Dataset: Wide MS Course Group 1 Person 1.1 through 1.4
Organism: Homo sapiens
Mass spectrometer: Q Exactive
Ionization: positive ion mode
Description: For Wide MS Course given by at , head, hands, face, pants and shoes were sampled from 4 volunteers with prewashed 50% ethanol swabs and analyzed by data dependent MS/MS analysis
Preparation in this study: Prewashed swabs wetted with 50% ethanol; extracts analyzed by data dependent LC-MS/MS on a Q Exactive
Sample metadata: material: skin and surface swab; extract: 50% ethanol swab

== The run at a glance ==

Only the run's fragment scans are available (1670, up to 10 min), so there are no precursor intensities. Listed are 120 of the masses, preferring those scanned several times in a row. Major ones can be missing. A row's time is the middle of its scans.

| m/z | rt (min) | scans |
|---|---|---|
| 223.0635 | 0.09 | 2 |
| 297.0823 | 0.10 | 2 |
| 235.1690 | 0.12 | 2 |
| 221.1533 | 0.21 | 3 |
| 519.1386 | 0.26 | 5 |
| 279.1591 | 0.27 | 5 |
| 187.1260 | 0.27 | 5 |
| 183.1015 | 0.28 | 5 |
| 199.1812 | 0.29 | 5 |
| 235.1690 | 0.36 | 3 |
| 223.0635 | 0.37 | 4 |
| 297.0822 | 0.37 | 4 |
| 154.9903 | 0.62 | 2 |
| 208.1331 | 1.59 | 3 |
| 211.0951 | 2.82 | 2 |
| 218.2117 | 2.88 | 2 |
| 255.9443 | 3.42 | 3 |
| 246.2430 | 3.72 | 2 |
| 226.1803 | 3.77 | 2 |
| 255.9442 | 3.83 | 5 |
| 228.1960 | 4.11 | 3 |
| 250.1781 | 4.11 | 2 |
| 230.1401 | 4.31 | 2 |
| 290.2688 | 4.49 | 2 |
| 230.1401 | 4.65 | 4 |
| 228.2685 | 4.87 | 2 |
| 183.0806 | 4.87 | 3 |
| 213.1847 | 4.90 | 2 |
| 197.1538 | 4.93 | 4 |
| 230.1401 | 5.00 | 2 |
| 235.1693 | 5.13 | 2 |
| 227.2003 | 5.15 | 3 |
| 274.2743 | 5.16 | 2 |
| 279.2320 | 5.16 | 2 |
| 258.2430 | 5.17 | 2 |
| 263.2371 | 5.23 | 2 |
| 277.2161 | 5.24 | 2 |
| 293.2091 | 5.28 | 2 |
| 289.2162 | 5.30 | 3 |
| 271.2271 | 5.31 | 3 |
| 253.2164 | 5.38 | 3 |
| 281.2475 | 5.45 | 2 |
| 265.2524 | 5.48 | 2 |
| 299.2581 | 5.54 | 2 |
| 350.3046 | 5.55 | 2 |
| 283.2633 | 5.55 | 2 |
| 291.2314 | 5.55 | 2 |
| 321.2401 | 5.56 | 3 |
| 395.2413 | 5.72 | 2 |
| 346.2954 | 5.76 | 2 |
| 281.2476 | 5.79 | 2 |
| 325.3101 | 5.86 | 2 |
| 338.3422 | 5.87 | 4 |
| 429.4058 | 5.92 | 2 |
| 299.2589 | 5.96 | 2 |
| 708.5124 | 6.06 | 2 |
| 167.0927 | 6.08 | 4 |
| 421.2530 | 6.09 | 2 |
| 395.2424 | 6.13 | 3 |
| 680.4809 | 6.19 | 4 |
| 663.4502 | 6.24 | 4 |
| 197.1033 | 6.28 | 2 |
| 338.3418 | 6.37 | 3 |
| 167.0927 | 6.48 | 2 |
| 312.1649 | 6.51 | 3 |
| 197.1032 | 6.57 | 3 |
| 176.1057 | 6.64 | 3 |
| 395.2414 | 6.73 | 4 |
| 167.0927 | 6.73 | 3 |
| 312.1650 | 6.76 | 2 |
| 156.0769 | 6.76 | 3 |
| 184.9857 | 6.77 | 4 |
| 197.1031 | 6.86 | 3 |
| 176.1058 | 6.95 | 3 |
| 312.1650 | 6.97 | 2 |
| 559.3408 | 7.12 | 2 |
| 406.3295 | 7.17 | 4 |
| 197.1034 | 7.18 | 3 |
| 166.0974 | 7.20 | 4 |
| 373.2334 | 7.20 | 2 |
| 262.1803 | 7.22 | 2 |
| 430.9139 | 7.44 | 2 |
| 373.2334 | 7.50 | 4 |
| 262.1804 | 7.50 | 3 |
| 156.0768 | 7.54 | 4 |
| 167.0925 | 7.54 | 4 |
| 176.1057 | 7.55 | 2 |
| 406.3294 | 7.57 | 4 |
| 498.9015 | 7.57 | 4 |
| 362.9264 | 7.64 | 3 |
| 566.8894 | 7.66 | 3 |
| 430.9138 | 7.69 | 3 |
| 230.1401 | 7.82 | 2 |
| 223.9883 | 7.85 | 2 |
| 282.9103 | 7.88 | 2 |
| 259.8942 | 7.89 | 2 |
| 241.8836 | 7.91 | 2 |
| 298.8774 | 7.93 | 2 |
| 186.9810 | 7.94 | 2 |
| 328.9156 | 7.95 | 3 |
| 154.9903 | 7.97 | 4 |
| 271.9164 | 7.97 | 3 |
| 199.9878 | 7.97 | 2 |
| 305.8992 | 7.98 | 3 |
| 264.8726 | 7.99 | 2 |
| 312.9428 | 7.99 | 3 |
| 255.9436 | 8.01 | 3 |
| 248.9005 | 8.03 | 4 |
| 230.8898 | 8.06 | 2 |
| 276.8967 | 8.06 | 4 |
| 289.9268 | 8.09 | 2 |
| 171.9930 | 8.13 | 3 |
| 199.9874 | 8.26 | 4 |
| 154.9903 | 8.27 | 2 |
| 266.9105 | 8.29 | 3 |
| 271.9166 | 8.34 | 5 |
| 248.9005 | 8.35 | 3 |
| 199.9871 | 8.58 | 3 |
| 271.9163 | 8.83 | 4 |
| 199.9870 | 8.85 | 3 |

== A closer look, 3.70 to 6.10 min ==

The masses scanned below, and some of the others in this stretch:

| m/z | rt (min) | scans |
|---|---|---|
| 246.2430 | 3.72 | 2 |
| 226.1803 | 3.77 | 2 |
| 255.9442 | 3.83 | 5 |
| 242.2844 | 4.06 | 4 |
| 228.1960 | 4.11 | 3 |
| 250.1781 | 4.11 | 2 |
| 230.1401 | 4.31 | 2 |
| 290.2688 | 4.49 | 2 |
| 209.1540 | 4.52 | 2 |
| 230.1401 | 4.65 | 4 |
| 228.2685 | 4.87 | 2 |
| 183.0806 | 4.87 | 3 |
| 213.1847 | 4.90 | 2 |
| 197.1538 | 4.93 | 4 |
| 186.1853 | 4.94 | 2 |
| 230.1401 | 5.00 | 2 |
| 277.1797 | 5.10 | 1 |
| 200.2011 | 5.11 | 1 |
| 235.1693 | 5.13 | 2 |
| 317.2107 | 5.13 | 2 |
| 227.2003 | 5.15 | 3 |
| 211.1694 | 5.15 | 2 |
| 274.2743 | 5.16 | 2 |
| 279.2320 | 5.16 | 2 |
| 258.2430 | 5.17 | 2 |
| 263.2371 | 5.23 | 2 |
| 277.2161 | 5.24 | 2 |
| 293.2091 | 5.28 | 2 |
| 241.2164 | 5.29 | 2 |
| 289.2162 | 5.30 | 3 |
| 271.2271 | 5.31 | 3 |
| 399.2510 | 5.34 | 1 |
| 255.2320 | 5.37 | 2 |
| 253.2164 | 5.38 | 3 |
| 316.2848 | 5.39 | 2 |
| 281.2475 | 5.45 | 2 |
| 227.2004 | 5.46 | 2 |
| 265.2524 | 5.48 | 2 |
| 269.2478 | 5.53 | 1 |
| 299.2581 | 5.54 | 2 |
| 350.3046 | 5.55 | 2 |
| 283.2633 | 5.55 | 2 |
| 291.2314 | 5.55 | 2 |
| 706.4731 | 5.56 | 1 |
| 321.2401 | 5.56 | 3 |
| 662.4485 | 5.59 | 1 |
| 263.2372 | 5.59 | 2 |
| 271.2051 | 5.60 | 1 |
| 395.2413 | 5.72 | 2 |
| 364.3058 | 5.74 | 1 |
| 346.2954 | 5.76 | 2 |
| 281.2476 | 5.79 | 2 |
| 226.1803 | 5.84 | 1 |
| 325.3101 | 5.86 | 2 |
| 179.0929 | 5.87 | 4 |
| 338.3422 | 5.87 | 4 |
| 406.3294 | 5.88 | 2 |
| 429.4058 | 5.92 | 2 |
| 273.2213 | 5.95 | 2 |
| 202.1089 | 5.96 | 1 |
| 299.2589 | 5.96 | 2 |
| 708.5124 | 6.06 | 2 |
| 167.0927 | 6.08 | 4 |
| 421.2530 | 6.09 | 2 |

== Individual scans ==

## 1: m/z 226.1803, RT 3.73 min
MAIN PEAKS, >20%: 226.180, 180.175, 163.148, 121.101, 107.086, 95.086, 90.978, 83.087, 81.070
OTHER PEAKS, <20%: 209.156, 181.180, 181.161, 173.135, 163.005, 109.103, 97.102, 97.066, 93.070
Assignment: The ion is C13H24NO2+. Estimated probability 1.00.
Structure candidates, most likely first: 13-amino-13-oxotridecanoic acid, NC(=O)CCCCCCCCCCCC(=O)O as [M+H-H2O]+ (in silico) 0.09; azacyclotetradecane-2,14-dione, O=C1CCCCCCCCCCCC(=O)N1 as [M+H]+ 0.03; 12-(methylamino)-12-oxododecanoic acid, CNC(=O)CCCCCCCCCCC(=O)O as [M+H-H2O]+ 0.03; none of these 0.85
Annotated peaks: 81.070 C6H9+; 93.070 C7H9+; 95.086 C7H11+; 97.102 C7H13+; 107.086 C8H11+; 121.101 C9H13+; 163.148 C12H19+ (loss of CH5NO2); 180.175 C12H22N+ (loss of CH2O2); 226.180 precursor

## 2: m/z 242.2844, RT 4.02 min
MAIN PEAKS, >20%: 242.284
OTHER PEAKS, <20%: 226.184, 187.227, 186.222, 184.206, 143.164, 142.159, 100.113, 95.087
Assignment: C16H36N, seen as [M]+; assigned to Tetrabutylammonium, CCCC[N+](CCCC)(CCCC)CCCC. Estimated probability 0.94.
Structure candidates for C16H36N [M]+, most likely first: Tetrabutylammonium, CCCC[N+](CCCC)(CCCC)CCCC 0.94; none of these 0.06
Annotated peaks: 100.113 C6H14N+; 142.159 C9H20N+; 184.206 C12H26N+ (loss of C4H10); 186.222 C12H28N+ (loss of C4H8); 242.284 precursor

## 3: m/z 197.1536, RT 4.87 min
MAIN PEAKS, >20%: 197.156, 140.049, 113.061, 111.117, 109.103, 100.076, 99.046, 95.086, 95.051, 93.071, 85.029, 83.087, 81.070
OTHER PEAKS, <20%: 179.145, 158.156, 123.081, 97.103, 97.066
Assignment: The ion is C12H21O2+. Estimated probability 0.99.
Annotated peaks: 81.070 C6H9+; 83.087 C6H11+; 85.029 C4H5O2+; 93.071 C7H9+; 95.086 C7H11+; 97.066 C6H9O+; 111.117 C8H15+ (loss of C4H6O2); 123.081 C8H11O+ (loss of C4H10O); 197.156 precursor

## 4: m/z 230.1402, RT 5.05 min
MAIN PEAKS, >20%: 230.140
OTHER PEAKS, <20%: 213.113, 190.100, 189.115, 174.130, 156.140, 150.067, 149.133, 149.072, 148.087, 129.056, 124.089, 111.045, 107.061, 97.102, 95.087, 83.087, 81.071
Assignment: The ion is C12H16N5+. Another ion of the same compound would help confirm this. Estimated probability 0.96.
Annotated peaks: 81.071 C6H9+; 83.087 C6H11+; 95.087 C7H11+; 97.102 C7H13+; 107.061 C6H7N2+; 148.087 C8H10N3+ (loss of C4H6N2); 189.115 C10H13N4+ (loss of C2H3N); 213.113 C12H13N4+ (loss of NH3); 230.140 precursor

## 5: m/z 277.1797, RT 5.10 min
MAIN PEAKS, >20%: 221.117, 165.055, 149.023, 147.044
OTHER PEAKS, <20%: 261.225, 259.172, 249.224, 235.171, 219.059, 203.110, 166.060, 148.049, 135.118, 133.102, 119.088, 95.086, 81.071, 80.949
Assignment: Likely formula C17H24O3 ([M+H]+, ion C17H25O3+). Estimated probability 0.97.
Structure candidates for C17H24O3 [M+H]+, most likely first: 3,5-Di-tert-butyl-4-hydroxycinnamic acid, (E)-, CC(C)(C)c1cc(C=CC(=O)O)cc(C(C)(C)C)c1O 0.48; butyl 3-(4-butoxyphenyl)prop-2-enoate, CCCCOC(=O)C=Cc1ccc(OCCCC)cc1 0.03; none of these 0.49
Annotated peaks: 81.071 C6H9+; 95.086 C7H11+; 147.044 C9H7O2+; 149.023 C8H5O3+; 165.055 C9H9O3+; 221.117 C13H17O3+ (loss of C4H8)

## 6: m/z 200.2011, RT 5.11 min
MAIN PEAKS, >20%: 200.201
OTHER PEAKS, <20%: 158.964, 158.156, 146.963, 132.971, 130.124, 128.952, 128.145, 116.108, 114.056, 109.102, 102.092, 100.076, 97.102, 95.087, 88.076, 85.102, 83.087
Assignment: Likely formula C12H25NO ([M+H]+, ion C12H26NO+). Estimated probability 0.98.
Annotated peaks: 83.087 C6H11+; 85.102 C6H13+; 88.076 C4H10NO+; 95.087 C7H11+; 97.102 C7H13+; 100.076 C5H10NO+; 102.092 C5H12NO+ (loss of C7H14); 109.102 C8H13+; 116.108 C6H14NO+ (loss of C6H12); 128.145 C8H18N+ (loss of C4H8O); 130.124 C7H16NO+ (loss of C5H10); 200.201 precursor

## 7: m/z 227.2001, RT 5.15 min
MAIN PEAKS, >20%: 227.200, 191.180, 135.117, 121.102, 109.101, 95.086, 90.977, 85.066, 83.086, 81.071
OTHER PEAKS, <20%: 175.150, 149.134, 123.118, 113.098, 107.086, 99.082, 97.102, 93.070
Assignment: Likely formula C14H26O2 ([M+H]+, ion C14H27O2+). Estimated probability 0.99.
Annotated peaks: 81.071 C6H9+; 83.086 C6H11+; 93.070 C7H9+; 95.086 C7H11+; 97.102 C7H13+; 107.086 C8H11+; 109.101 C8H13+; 121.102 C9H13+; 191.180 C14H23+ (loss of 2 H2O); 227.200 precursor

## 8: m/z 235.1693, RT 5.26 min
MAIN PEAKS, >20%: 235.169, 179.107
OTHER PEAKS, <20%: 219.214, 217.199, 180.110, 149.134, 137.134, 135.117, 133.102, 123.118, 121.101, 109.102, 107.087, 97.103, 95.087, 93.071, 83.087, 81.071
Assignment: The ion is C15H23O2+. Estimated probability 0.99.
Annotated peaks: 81.071 C6H9+; 97.103 C7H13+; 109.102 C8H13+; 121.101 C9H13+; 123.118 C9H15+; 135.117 C10H15+; 179.107 C11H15O2+ (loss of C4H8); 235.169 precursor

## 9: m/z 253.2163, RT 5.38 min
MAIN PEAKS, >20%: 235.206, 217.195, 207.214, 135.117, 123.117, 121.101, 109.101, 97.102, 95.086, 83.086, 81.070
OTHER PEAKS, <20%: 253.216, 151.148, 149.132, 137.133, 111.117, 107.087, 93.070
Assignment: The ion is C16H29O2+. Estimated probability 1.00. Likely class: Fatty Acyls.
Annotated peaks: 81.070 C6H9+; 83.086 C6H11+; 93.070 C7H9+; 95.086 C7H11+; 97.102 C7H13+; 109.101 C8H13+; 111.117 C8H15+; 121.101 C9H13+; 123.117 C9H15+; 135.117 C10H15+; 137.133 C10H17+; 149.132 C11H17+; 151.148 C11H19+; 235.206 C16H27O+ (loss of H2O); 253.216 precursor

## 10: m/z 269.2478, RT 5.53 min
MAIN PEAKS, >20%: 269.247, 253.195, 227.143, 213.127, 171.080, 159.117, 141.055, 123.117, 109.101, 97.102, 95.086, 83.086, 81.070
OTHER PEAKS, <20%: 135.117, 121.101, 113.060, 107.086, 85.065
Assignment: The ion is C17H33O2+. Estimated probability 0.99.
Annotated peaks: 81.070 C6H9+; 83.086 C6H11+; 85.065 C5H9O+; 95.086 C7H11+; 97.102 C7H13+; 107.086 C8H11+; 109.101 C8H13+; 113.060 C6H9O2+; 121.101 C9H13+; 123.117 C9H15+; 135.117 C10H15+; 269.247 precursor

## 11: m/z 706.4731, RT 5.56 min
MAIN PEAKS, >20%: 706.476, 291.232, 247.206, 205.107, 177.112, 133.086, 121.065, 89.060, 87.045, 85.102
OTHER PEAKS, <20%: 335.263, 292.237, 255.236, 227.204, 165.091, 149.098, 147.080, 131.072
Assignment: Likely formula C36H64O12 ([M+NH4]+, ion C36H68NO12+). Estimated probability 0.92.
Structure candidates for C36H64O12 [M+NH4]+, most likely first: CCCCCCCCCc1ccc(OCCOCCOCCOCCOCCOCCOCCOCCOCCOCCC(=O)O)cc1 0.25; CCCCCCCCCc1ccc(OCCOCCOCCOCCOCCOCCOCCOCCOCCOCC(=O)OC)cc1 0.04; none of these 0.71
Annotated peaks: 85.102 C6H13+; 87.045 C4H7O2+; 89.060 C4H9O2+; 121.065 C8H9O+; 133.086 C6H13O3+; 147.080 C10H11O+; 165.091 C10H13O2+; 177.112 C8H17O4+; 247.206 C17H27O+; 335.263 C24H33N+•; 706.476 precursor

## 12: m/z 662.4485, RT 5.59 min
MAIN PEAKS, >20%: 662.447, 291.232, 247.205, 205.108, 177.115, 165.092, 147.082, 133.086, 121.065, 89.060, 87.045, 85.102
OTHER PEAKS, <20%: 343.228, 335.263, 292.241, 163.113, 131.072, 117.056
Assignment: The ion is C34H64NO11+. Estimated probability 0.99.
Annotated peaks: 85.102 C6H13+; 89.060 C4H9O2+; 121.065 C8H9O+; 131.072 C6H11O3+; 133.086 C6H13O3+; 163.113 C11H15O+; 165.092 C10H13O2+; 177.115 C11H15NO+•; 205.108 C9H17O5+; 292.241 C19H32O2+•; 335.263 C24H33N+•; 343.228 C22H31O3+; 662.447 precursor

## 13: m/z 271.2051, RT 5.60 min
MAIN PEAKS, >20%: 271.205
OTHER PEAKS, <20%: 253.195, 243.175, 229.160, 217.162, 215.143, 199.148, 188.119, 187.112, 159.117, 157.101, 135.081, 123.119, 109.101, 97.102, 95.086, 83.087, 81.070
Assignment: The ion is C19H27O+. Estimated probability 1.00.
Annotated peaks: 81.070 C6H9+; 95.086 C7H11+; 97.102 C7H13+; 109.101 C8H13+; 135.081 C9H11O+; 157.101 C12H13+; 159.117 C12H15+; 187.112 C13H15O+ (loss of C6H12); 199.148 C15H19+ (loss of C4H8O); 229.160 C16H21O+ (loss of C3H6); 243.175 C17H23O+ (loss of C2H4); 271.205 precursor

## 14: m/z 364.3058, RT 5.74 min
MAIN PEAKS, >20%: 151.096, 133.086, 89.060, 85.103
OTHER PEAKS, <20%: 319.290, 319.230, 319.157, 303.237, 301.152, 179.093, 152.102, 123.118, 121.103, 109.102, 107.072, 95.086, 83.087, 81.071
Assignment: The ion is C19H42NO5+. Another ion of the same compound would help confirm this. Estimated probability 0.90.
Annotated peaks: 81.071 C6H9+; 83.087 C6H11+; 95.086 C7H11+; 107.072 C4H11O3+; 109.102 C8H13+; 121.103 C9H13+; 151.096 C6H15O4+; 179.093 C7H15O5+

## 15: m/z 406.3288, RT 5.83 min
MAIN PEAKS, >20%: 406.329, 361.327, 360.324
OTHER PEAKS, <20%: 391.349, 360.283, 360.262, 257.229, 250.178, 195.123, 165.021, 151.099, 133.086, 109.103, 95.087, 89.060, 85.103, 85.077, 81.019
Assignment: Likely formula C23H45NO3 ([M+Na]+, ion C23H45NNaO3+). Another ion of the same compound would help confirm this. Estimated probability 0.92.
Annotated peaks: 250.178 C13H25NNaO2+; 360.324 C22H43NNaO+ (loss of CH2O2); 406.329 precursor

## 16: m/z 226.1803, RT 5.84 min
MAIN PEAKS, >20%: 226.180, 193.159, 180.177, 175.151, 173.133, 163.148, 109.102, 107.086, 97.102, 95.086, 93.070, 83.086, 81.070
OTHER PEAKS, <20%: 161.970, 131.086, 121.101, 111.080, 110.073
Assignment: The ion is C13H24NO2+. Estimated probability 0.95.
Annotated peaks: 81.070 C6H9+; 83.086 C6H11+; 93.070 C7H9+; 95.086 C7H11+; 97.102 C7H13+; 107.086 C8H11+; 109.102 C8H13+; 111.080 C7H11O+; 121.101 C9H13+; 131.086 C10H11+; 163.148 C12H19+ (loss of CH5NO2); 173.133 C13H17+ (loss of 2 H2O + NH3); 226.180 precursor

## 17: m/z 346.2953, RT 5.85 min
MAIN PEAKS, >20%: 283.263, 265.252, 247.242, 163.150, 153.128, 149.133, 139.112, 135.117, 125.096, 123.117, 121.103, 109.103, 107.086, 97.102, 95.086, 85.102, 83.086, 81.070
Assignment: Likely formula C19H36O4 ([M+NH4]+, ion C19H40NO4+). Estimated probability 0.97.
Annotated peaks: 81.070 C6H9+; 83.086 C6H11+; 85.102 C6H13+; 95.086 C7H11+; 97.102 C7H13+; 107.086 C8H11+; 123.117 C9H15+; 125.096 C8H13O+; 135.117 C10H15+; 139.112 C9H15O+; 149.133 C11H17+; 153.128 C10H17O+; 265.252 C18H33O+

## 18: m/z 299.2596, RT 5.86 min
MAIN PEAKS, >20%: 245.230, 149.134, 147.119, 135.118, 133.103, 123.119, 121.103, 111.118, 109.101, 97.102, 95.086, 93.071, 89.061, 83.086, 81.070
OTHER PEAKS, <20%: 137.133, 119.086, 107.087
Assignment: Ion formula probably C18H35O3+. A better scan would help confirm this. Estimated probability 0.74.
Structure candidates for C18H34O3 [M+H]+, most likely first: 5-Ketostearic acid, CCCCCCCCCCCCCC(=O)CCCC(=O)O 0.37; none of these 0.63
Annotated peaks: 81.070 C6H9+; 83.086 C6H11+; 93.071 C7H9+; 95.086 C7H11+; 97.102 C7H13+; 107.087 C8H11+; 109.101 C8H13+; 119.086 C9H11+; 137.133 C10H17+

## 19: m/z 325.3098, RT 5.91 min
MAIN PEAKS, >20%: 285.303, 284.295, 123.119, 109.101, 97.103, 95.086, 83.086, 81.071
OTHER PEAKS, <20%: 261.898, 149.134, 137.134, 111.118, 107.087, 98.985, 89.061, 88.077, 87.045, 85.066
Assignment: Small ions: 109.101 C8H13+, 95.086 C7H11+, 88.077 C4H10NO+, 83.086 C6H11+, 81.071 C6H9+.

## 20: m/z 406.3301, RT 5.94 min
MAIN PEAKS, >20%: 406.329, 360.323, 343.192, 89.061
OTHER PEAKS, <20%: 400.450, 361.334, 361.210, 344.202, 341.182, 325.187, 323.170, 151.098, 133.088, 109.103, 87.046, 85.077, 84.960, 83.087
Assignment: The ion is C23H45NNaO3+. Another ion of the same compound would help confirm this.

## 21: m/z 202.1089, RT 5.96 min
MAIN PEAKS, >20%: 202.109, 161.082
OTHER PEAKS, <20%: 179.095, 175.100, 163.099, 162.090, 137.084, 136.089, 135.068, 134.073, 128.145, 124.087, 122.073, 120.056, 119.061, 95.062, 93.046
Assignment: The ion is C10H12N5+. A better scan would help confirm this. Estimated probability 0.98.
Annotated peaks: 120.056 C6H6N3+ (loss of C4H6N2); 124.087 C6H10N3+ (loss of C4H2N2); 161.082 C8H9N4+ (loss of C2H3N); 162.090 C8H10N4+•; 163.099 C8H11N4+ (loss of C2HN); 202.109 precursor

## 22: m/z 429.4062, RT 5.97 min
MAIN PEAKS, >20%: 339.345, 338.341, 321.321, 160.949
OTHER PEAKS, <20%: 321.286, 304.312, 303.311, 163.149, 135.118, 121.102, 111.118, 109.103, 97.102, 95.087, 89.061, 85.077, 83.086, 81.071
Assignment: Small ions: 111.118 C8H15+, 97.102 C7H13+, 83.086 C6H11+, 81.071 C6H9+.

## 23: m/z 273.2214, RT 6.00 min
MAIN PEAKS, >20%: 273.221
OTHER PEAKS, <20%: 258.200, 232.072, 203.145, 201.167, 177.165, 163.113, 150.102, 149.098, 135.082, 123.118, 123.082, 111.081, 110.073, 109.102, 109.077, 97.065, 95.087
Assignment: Likely formula C19H28O ([M+H]+, ion C19H29O+).

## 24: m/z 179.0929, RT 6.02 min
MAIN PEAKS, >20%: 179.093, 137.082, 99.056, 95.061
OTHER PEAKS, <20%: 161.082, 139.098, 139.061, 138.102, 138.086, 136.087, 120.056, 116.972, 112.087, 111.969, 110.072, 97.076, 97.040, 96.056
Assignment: Likely formula C8H10N4O ([M+H]+, ion C8H11N4O+). Estimated probability 0.83.
Annotated peaks: 95.061 C5H7N2+ (loss of C3H4N2O); 96.056 C4H6N3+ (loss of C4H5NO); 97.040 C4H5N2O+ (loss of C4H6N2); 99.056 C4H7N2O+ (loss of C4H4N2); 110.072 C5H8N3+ (loss of C3H3NO); 120.056 C6H6N3+ (loss of C2H5NO); 136.087 C7H10N3+ (loss of HNCO); 137.082 C6H9N4+ (loss of C2H2O); 179.093 precursor

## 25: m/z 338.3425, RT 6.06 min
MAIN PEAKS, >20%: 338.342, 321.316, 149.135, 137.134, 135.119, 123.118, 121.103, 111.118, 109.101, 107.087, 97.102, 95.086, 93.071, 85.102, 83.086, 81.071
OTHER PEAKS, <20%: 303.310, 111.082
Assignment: A weak lead: FA 22:1 amide, C22H43NO, [M+H]+. Estimated probability 0.52.
Annotated peaks: 83.086 C6H11+; 85.102 C6H13+; 95.086 C7H11+; 97.102 C7H13+; 107.087 C8H11+; 109.101 C8H13+; 321.316 C22H41O+ (loss of NH3); 338.342 precursor

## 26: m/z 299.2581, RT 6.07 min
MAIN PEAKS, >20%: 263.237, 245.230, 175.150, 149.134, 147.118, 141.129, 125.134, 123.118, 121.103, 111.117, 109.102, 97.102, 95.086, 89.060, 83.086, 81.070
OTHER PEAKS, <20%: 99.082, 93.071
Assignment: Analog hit: FA 18:2 | [M+H]+ | delta +18.0106 | +H2O. 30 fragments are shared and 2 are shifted. Ion formula C18H35O3+. Suggests water added: a hydrated form, or a less dehydrated ion of the same compound. The formula is firmer than the structure.
Annotated peaks: 81.070 C6H9+; 83.086 C6H11+; 93.071 C7H9+; 95.086 C7H11+; 97.102 C7H13+; 99.082 C6H11O+; 109.102 C8H13+; 111.117 C8H15+; 125.134 C9H17+; 147.118 C11H15+; 263.237 C18H31O+ (loss of 2 H2O)

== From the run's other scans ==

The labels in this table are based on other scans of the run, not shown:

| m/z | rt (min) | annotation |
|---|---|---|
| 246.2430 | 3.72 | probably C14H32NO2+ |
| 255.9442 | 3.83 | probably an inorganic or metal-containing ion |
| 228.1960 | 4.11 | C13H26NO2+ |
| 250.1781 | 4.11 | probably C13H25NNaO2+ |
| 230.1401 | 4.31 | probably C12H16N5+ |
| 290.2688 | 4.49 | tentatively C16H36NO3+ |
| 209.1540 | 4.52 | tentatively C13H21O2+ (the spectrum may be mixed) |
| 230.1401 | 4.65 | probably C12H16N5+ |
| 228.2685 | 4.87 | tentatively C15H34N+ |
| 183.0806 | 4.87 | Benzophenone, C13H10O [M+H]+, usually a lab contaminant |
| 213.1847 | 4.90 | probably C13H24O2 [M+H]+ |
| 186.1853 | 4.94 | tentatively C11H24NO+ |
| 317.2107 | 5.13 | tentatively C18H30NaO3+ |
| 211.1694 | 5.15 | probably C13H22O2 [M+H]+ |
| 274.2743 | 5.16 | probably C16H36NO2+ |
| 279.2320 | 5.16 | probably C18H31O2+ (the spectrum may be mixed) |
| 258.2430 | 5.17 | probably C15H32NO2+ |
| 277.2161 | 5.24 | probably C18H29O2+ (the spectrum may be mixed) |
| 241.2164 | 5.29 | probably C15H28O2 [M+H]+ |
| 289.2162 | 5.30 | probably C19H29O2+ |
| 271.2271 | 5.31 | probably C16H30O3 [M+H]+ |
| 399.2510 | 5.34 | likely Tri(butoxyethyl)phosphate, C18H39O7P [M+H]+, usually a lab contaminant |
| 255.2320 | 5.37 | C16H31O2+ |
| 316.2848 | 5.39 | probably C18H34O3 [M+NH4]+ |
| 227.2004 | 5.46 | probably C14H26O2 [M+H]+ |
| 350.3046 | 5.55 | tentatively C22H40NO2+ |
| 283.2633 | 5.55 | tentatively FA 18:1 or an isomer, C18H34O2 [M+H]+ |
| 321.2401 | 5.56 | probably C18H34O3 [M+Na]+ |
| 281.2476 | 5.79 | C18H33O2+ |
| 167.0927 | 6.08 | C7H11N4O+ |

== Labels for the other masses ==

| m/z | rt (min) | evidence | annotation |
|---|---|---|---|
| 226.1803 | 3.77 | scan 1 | C13H24NO2+ |
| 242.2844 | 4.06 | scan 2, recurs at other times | Tetrabutylammonium, C16H36N [M]+, usually a lab contaminant (perhaps background, or a peak's tail) |
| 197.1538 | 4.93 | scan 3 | C12H21O2+ |
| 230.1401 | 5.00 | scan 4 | probably C12H16N5+ |
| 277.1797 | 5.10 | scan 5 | probably C17H24O3 [M+H]+ |
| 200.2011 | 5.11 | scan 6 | probably C12H25NO [M+H]+ |
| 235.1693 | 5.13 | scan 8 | C15H23O2+ |
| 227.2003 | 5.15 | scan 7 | probably C14H26O2 [M+H]+ |
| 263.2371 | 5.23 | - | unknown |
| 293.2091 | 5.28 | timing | probably [M+Na]+ of the molecule that gives 271.2271 (C16H30O3) |
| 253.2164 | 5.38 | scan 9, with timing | probably [M+H-H2O]+ of the molecule that gives 271.2271 (C16H30O3) |
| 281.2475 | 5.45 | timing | probably [M+H-H2O]+ of the molecule that gives 316.2848 (C18H34O3) |
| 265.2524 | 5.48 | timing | probably [M+H-H2O]+ of the molecule that gives 283.2633 (tentatively FA 18:1 or an isomer) |
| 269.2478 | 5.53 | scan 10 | C17H33O2+ |
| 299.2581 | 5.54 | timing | probably [M+H]+ of the molecule that gives 321.2401 (C18H34O3) |
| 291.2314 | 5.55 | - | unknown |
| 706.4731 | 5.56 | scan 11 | probably C36H64O12 [M+NH4]+, in a PEG-type series, so probably a contaminant |
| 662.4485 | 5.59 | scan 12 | C34H64NO11+, in a PEG-type series, so probably a contaminant |
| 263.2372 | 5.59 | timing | probably [M+H-2H2O]+ of the molecule that gives 321.2401 (C18H34O3) |
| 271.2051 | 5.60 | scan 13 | C19H27O+ |
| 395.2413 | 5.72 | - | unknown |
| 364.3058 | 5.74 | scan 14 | probably C19H42NO5+ |
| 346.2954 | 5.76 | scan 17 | probably C19H36O4 [M+NH4]+ |
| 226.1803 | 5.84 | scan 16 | C13H24NO2+ |
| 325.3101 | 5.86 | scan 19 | unknown |
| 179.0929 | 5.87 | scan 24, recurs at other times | probably C8H10N4O [M+H]+ (perhaps background, or a peak's tail) |
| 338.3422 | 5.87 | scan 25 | tentatively FA 22:1 amide, C22H43NO [M+H]+, usually a lab contaminant |
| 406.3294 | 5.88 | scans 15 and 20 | probably C23H45NO3 [M+Na]+ |
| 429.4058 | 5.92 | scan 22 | unknown |
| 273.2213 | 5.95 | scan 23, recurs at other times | probably C19H28O [M+H]+ (perhaps background, or a peak's tail) |
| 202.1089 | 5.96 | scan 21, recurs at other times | probably C10H12N5+ (perhaps background, or a peak's tail) |
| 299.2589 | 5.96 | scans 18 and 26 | tentatively C18H35O3+ |
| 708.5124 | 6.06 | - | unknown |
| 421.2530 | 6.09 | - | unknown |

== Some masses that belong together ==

- At 5.31 min, 3 masses probably come from one molecule, C16H30O3: 271.2271 [M+H]+, 293.2091 [M+Na]+ and 253.2164 [M+H-H2O]+.
- At 5.39 min, 2 masses probably come from one molecule, C18H34O3: 316.2848 [M+NH4]+ and 281.2475 [M+H-H2O]+.
- At 5.55 min, 2 masses probably come from one molecule, tentatively FA 18:1 or an isomer (C18H34O2): 283.2633 [M+H]+ and 265.2524 [M+H-H2O]+.
- At 5.56 min, 3 masses probably come from one molecule, C18H34O3: 321.2401 [M+Na]+, 299.2581 [M+H]+ and 263.2372 [M+H-2H2O]+.